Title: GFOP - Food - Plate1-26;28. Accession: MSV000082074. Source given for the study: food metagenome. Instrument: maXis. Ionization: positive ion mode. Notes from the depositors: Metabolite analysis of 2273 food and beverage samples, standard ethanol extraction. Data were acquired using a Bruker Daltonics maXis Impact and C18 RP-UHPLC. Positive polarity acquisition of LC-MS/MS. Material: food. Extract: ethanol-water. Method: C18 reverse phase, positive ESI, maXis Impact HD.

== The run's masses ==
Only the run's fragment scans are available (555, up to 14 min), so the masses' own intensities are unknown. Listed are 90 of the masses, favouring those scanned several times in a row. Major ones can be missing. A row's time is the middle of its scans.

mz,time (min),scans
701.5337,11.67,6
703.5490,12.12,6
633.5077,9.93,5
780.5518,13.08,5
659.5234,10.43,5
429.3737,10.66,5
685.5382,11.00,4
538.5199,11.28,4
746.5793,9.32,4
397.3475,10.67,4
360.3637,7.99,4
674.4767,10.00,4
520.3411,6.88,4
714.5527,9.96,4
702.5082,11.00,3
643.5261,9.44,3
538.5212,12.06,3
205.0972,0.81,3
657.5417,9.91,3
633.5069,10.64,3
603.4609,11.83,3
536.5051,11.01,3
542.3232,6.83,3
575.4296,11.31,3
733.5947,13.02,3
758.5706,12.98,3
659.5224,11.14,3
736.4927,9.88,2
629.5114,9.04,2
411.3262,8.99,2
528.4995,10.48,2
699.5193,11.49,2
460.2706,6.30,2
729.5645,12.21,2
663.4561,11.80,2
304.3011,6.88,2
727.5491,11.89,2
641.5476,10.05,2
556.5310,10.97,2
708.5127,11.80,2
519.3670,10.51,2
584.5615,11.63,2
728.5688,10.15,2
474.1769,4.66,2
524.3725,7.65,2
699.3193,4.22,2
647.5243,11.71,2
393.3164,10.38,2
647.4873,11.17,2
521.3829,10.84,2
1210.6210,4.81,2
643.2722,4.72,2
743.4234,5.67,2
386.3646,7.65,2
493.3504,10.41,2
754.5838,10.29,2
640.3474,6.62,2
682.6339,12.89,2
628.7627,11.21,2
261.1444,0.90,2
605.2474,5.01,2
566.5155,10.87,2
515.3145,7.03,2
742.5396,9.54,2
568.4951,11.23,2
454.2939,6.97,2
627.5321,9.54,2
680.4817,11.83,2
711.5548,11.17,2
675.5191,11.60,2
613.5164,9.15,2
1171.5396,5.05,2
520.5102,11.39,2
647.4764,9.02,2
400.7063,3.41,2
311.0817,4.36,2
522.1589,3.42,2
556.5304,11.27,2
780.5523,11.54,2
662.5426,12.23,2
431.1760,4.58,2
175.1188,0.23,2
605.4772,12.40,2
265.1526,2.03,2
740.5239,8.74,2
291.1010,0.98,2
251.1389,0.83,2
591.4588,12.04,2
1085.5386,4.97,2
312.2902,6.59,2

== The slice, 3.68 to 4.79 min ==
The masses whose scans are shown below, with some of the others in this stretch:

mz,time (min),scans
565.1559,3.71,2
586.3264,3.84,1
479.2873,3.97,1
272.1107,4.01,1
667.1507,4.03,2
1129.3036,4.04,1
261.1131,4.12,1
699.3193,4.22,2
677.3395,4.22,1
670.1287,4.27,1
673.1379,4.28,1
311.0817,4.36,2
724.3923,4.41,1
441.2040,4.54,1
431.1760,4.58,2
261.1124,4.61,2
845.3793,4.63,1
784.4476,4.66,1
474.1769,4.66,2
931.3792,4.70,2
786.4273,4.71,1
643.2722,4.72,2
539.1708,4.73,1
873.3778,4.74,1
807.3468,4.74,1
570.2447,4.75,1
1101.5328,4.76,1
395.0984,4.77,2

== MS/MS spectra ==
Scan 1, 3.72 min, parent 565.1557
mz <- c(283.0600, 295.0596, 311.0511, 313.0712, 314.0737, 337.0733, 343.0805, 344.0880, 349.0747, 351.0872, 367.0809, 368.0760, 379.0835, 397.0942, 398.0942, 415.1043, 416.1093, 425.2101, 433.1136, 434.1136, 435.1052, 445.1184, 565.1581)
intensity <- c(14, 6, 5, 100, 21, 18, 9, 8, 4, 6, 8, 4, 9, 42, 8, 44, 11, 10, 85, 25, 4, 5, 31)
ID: Ion C26H29O14+, likely [M+H]+ of C26H28O14; structure open. (p = 0.97).
Fragment ions:
  283.0600: C16H11O5+
  295.0596: C17H11O5+
  313.0712: C17H13O6+
  343.0805: C18H15O7+
  351.0872: C20H15O6+
  367.0809: C20H15O7+
  397.0942: C21H17O8+
  415.1043: C21H19O9+
  433.1136: C21H21O10+
  565.1581: C26H29O14+ precursor
Chance of each structure for C26H28O14 [M+H]+:
  O=c1cc(-c2ccc(O)cc2)oc2c(C3OC(CO)C(O)C(O)C3OC3OCC(O)C(O)C3O)c(O)cc(O)c12: 34%
  Isovitexin 2''-O-arabinoside, O=c1cc(-c2ccc(O)cc2)oc2cc(O)c(C3OC(CO)C(O)C(O)C3OC3OCC(O)C(O)C3O)c(O)c12: 13%
  none of these: 53%

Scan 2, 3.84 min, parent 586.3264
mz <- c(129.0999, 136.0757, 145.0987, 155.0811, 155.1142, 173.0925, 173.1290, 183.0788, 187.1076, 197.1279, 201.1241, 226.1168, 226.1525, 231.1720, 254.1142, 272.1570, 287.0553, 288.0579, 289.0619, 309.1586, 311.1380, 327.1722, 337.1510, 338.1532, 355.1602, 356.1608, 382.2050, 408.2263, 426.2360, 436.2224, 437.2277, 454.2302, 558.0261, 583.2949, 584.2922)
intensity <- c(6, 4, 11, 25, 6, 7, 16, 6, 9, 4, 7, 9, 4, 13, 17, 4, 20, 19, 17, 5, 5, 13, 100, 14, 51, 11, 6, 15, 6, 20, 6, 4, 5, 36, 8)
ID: Best ion formula, uncertain: C28H45N5NaO7+. Another ion of the same compound would help confirm this. (p = 0.61).
Fragment ions:
  136.0757: C8H10NO+
  155.0811: C7H11N2O2+
  187.1076: C8H15N2O3+
  226.1168: C8H17N3NaO3+
  231.1720: C14H24NaO+
  327.1722: C19H23N2O3+
  382.2050: C15H29N5NaO5+

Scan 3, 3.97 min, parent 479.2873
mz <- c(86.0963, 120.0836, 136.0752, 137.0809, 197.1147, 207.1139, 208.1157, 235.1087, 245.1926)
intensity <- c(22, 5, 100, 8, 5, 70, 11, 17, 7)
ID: Composition C24H39N4O6+; not identified further. (p = 0.98). Class: Polypeptides.
Fragment ions:
  86.0963: C5H12N+
  136.0752: C8H10NO+
  207.1139: C11H15N2O2+
  235.1087: C12H15N2O3+

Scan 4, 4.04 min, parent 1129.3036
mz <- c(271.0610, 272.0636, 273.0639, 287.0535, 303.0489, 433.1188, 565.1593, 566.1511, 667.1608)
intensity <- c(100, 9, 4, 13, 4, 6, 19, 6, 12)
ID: Composition C52H57O28+; not identified further. (p = 0.99).
Fragment ions:
  271.0610: C15H11O5+
  287.0535: C15H11O6+
  303.0489: C15H11O7+
  433.1188: C14H25O15+
  667.1608: C33H31O15+
Chance of each structure for C26H28O14 [2M+H]+:
  Apiin, O=c1cc(-c2ccc(O)cc2)oc2cc(OC3OC(CO)C(O)C(O)C3OC3OCC(O)(CO)C3O)cc(O)c12: 17%
  none of these: 83%

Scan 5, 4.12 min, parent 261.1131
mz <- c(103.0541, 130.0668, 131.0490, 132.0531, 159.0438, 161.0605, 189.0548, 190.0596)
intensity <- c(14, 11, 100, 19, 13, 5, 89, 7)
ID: Ion C15H17O4+, likely [M+H]+ of C15H16O4; structure open. (p = 0.74). Class: Coumarins and derivatives.
Fragment ions:
  103.0541: C8H7+
  131.0490: C9H7O+
  159.0438: C10H7O2+
  161.0605: C10H9O2+
  189.0548: C11H9O3+
Chance of each structure:
  Meranzin, COc1ccc2ccc(=O)oc2c1CC(O)C(C)(C)O as [M+H-H2O]+: 13%
  Isomeranzin, COc1ccc2ccc(=O)oc2c1CC(=O)C(C)C as [M+H]+: 9%
  Meranzin, COc1ccc2ccc(=O)oc2c1CC1OC1(C)C as [M+H]+: 8%
  none of these: 70%

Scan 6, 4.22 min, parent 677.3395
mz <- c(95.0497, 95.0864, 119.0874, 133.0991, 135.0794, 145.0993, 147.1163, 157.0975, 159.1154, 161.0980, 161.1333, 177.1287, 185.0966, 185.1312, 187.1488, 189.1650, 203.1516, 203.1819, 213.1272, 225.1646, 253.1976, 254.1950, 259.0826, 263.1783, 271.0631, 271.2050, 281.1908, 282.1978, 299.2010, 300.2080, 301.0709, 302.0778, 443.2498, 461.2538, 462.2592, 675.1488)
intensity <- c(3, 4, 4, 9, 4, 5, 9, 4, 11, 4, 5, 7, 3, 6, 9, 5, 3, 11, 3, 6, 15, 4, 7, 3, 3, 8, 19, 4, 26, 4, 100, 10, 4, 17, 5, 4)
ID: Best ion formula, uncertain: C32H53O15+. A better scan would help confirm this. (p = 0.76).
Fragment ions:
  135.0794: C9H11O+
  147.1163: C11H15+
  161.1333: C12H17+
  185.1312: C14H17+
  187.1488: C14H19+
  189.1650: C14H21+
  225.1646: C17H21+
  259.0826: C11H15O7+
  271.2050: C19H27O+
  281.1908: C20H25O+
  299.2010: C20H27O2+
  301.0709: C16H13O6+

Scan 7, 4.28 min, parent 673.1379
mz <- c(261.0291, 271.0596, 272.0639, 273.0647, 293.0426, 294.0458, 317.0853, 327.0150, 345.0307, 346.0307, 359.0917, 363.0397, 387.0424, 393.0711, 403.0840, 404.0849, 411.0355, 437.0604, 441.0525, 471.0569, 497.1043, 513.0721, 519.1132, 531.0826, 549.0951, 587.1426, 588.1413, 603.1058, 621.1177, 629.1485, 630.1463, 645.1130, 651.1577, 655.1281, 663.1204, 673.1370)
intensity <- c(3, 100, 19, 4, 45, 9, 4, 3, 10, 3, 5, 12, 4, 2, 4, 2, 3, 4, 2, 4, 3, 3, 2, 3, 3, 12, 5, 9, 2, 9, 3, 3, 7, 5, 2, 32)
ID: Tentatively Malonylapiin, O=C(O)CC(=O)OCC1OC(Oc2cc(O)c3c(=O)cc(-c4ccc(O)cc4)oc3c2)C(OC2OCC(O)(CO)C2O)C(O)C1O or a related isomer (C29H30O17, [M+Na]+). (p = 0.52). Class: Flavonoids.
Fragment ions:
  271.0596: C15H11O5+
  359.0917: C22H15O5+
  387.0424: C11H15O15+
  587.1426: C28H27O14+
  629.1485: C28H30NaO15+
  655.1281: C29H28NaO16+
  673.1370: C29H30NaO17+ precursor
Chance of each structure for C29H30O17 [M+Na]+:
  Malonylapiin, O=C(O)CC(=O)OCC1OC(Oc2cc(O)c3c(=O)cc(-c4ccc(O)cc4)oc3c2)C(OC2OCC(O)(CO)C2O)C(O)C1O: 10%
  none of these: 90%

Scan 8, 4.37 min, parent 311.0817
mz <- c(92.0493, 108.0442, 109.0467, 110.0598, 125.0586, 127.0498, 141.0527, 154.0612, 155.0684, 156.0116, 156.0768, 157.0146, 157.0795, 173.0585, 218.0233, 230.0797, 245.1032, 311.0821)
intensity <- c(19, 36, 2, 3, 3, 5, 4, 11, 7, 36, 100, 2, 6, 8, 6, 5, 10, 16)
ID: Likely Sulfadimethoxine, COc1cc(NS(=O)(=O)c2ccc(N)cc2)nc(OC)n1 (C12H14N4O4S, [M+H]+). (p = 0.79). Class: Benzene and substituted derivatives.
Fragment ions:
  92.0493: C6H6N+
  108.0442: C6H6NO+
  127.0498: C5H7N2O2+
  154.0612: C6H8N3O2+
  156.0116: C6H6NO2S+
  156.0768: C6H10N3O2+
  218.0233: C6H8N3O4S+
  245.1032: C12H13N4O2+
  311.0821: C12H15N4O4S+ precursor
Chance of each structure for C12H14N4O4S [M+H]+:
  Sulfadimethoxine, COc1cc(NS(=O)(=O)c2ccc(N)cc2)nc(OC)n1: 79%
  sulphamoprine, COc1cc(OC)nc(NS(=O)(=O)c2ccc(N)cc2)n1: 9%
  Sulfadoxine, COc1ncnc(NS(=O)(=O)c2ccc(N)cc2)c1OC: 5%
  none of these: 7%

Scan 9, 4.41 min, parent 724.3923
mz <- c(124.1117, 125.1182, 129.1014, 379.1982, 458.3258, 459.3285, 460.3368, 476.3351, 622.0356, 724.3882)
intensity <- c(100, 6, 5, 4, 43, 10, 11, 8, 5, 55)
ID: Best ion formula, uncertain: C37H58NO13+. (p = 0.58).
Fragment ions:
  124.1117: C8H14N+
  458.3258: C28H44NO4+
  476.3351: C28H46NO5+
  724.3882: C37H58NO13+ precursor

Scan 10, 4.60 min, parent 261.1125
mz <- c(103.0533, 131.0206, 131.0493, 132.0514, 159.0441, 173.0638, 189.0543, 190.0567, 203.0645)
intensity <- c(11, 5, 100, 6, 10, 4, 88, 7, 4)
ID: Ion C15H17O4+, likely [M+H]+ of C15H16O4; structure open. (p = 0.74). Class: Coumarins and derivatives.
Fragment ions:
  103.0533: C8H7+
  131.0493: C9H7O+
  159.0441: C10H7O2+
  189.0543: C11H9O3+
Chance of each structure:
  Meranzin, COc1ccc2ccc(=O)oc2c1CC(O)C(C)(C)O as [M+H-H2O]+: 13%
  Isomeranzin, COc1ccc2ccc(=O)oc2c1CC(=O)C(C)C as [M+H]+: 9%
  Meranzin, COc1ccc2ccc(=O)oc2c1CC1OC1(C)C as [M+H]+: 8%
  none of these: 70%

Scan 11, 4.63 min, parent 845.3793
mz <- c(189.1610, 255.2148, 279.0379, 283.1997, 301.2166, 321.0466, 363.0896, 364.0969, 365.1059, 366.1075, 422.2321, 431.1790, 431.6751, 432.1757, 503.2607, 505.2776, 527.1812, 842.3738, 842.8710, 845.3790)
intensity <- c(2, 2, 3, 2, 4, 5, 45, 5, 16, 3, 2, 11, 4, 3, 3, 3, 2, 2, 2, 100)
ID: Best ion formula, uncertain: C38H62NaO19+. (p = 0.66).
Fragment ions:
  301.2166: C20H29O2+
  321.0466: C11H13O11+
  527.1812: C17H35O18+
  845.3790: C38H62NaO19+ precursor

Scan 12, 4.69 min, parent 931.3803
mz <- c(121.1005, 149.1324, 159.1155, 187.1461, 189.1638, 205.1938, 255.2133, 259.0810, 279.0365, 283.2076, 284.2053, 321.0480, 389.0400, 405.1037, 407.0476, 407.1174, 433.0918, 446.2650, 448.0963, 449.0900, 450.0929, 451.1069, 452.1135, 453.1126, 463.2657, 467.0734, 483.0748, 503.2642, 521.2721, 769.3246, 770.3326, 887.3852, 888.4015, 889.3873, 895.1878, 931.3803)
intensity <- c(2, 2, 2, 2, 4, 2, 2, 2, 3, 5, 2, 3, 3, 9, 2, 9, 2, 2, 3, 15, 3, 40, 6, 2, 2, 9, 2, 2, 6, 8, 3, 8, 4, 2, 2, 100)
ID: Best ion formula, uncertain: C41H64NaO22+. (p = 0.69).
Fragment ions:
  121.1005: C9H13+
  149.1324: C11H17+
  189.1638: C14H21+
  259.0810: C11H15O7+
  279.0365: C9H11O10+
  405.1037: C16H21O12+
  769.3246: C35H54NaO17+
  887.3852: C40H64NaO20+
  931.3803: C41H64NaO22+ precursor

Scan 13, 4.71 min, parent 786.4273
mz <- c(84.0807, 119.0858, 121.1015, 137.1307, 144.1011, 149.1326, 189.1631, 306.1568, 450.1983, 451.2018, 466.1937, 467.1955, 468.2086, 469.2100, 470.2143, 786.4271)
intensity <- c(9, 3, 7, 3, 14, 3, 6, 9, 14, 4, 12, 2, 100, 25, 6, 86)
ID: Low-mass fragments fit 121.1015 C9H13+, 84.0807 C5H10N+.

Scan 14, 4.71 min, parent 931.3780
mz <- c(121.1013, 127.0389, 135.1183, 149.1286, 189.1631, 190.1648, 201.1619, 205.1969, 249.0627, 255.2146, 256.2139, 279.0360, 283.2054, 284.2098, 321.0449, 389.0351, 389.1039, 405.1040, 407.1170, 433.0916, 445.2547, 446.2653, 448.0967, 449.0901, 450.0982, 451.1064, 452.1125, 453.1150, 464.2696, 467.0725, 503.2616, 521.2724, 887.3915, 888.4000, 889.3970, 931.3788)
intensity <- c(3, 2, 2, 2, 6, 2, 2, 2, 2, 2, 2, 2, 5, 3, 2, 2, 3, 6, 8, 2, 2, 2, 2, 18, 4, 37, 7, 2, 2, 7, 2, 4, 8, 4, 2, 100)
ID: Best ion formula, uncertain: C41H64NaO22+. (p = 0.69).
Fragment ions:
  121.1013: C9H13+
  127.0389: C6H7O3+
  189.1631: C14H21+
  279.0360: C9H11O10+
  283.2054: C20H27O+
  405.1040: C16H21O12+
  887.3915: C40H64NaO20+
  931.3788: C41H64NaO22+ precursor

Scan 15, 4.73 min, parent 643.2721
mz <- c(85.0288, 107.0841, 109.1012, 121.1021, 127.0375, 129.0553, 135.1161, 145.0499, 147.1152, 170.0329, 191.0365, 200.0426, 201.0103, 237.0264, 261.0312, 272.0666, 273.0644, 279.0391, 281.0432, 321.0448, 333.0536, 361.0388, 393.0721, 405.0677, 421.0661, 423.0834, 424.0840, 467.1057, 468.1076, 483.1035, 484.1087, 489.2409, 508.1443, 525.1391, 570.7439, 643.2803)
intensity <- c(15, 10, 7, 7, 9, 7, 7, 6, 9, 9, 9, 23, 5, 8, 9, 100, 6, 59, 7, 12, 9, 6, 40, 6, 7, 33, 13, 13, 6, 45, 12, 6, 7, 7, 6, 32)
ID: Low-mass fragments fit 135.1161 C10H15+, 129.0553 C6H9O3+, 121.1021 C9H13+, 109.1012 C8H13+, 85.0288 C4H5O2+.

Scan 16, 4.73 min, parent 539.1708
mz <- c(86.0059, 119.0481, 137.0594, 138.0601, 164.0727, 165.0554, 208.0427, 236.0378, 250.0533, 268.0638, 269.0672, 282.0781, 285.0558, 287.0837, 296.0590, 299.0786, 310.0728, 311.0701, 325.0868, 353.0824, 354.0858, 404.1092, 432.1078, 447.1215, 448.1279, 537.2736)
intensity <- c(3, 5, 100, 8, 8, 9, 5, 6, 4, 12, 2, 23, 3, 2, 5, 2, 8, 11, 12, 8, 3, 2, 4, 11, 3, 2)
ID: Tentative formulas, best first: C24H31N2O10S+, score 0.14.

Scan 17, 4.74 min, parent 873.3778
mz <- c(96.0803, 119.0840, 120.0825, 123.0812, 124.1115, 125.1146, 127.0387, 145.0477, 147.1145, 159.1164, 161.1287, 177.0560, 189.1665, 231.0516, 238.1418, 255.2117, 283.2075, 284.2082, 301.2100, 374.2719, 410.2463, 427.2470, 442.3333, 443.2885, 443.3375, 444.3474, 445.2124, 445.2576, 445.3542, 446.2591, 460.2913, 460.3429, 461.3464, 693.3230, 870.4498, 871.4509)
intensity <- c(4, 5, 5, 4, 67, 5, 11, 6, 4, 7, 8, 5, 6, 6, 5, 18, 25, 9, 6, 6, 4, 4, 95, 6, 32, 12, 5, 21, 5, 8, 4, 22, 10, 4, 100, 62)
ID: Low-mass fragments fit 159.1164 C12H15+, 124.1115 C8H14N+.

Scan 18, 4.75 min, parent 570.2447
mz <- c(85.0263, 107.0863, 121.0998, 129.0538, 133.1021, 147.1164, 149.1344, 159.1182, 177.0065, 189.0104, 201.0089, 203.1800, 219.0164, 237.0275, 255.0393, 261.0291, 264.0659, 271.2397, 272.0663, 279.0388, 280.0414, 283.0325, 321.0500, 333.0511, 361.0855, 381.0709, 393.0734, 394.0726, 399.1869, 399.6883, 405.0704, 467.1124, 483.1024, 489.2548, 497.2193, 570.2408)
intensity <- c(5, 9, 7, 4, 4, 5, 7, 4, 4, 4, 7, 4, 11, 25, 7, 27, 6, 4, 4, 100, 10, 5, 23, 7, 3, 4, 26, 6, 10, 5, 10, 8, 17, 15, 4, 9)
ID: Low-mass fragments fit 147.1164 C11H15+, 107.0863 C8H11+.

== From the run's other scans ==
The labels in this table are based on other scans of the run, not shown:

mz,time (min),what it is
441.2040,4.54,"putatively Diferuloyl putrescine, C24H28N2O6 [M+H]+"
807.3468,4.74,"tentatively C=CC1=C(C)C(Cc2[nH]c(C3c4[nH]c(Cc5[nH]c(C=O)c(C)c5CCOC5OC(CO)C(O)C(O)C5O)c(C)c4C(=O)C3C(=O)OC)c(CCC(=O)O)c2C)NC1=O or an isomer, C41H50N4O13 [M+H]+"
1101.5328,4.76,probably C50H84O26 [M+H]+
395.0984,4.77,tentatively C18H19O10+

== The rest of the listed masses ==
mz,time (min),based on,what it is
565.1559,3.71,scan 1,probably C26H28O14 [M+H]+
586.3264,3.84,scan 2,tentatively C28H45N5NaO7+
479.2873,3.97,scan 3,C24H39N4O6+
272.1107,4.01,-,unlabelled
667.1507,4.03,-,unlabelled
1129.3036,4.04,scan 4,C52H57O28+
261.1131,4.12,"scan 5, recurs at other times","probably C15H16O4 [M+H]+ (perhaps background, or a peak's tail)"
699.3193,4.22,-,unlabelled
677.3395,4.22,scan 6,tentatively C32H53O15+
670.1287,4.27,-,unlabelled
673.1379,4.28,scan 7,"tentatively Malonylapiin or an isomer, C29H30O17 [M+Na]+"
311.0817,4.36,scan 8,"likely Sulfadimethoxine, C12H14N4O4S [M+H]+, often an added standard"
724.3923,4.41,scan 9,tentatively C37H58NO13+
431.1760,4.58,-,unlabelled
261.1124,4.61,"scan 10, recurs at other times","probably C15H16O4 [M+H]+ (perhaps background, or a peak's tail)"
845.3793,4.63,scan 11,tentatively C38H62NaO19+
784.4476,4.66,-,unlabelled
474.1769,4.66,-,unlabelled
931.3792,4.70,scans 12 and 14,tentatively C41H64NaO22+
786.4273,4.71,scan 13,unlabelled
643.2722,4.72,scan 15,unlabelled
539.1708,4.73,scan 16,unlabelled
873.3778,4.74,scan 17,unlabelled
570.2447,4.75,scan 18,unlabelled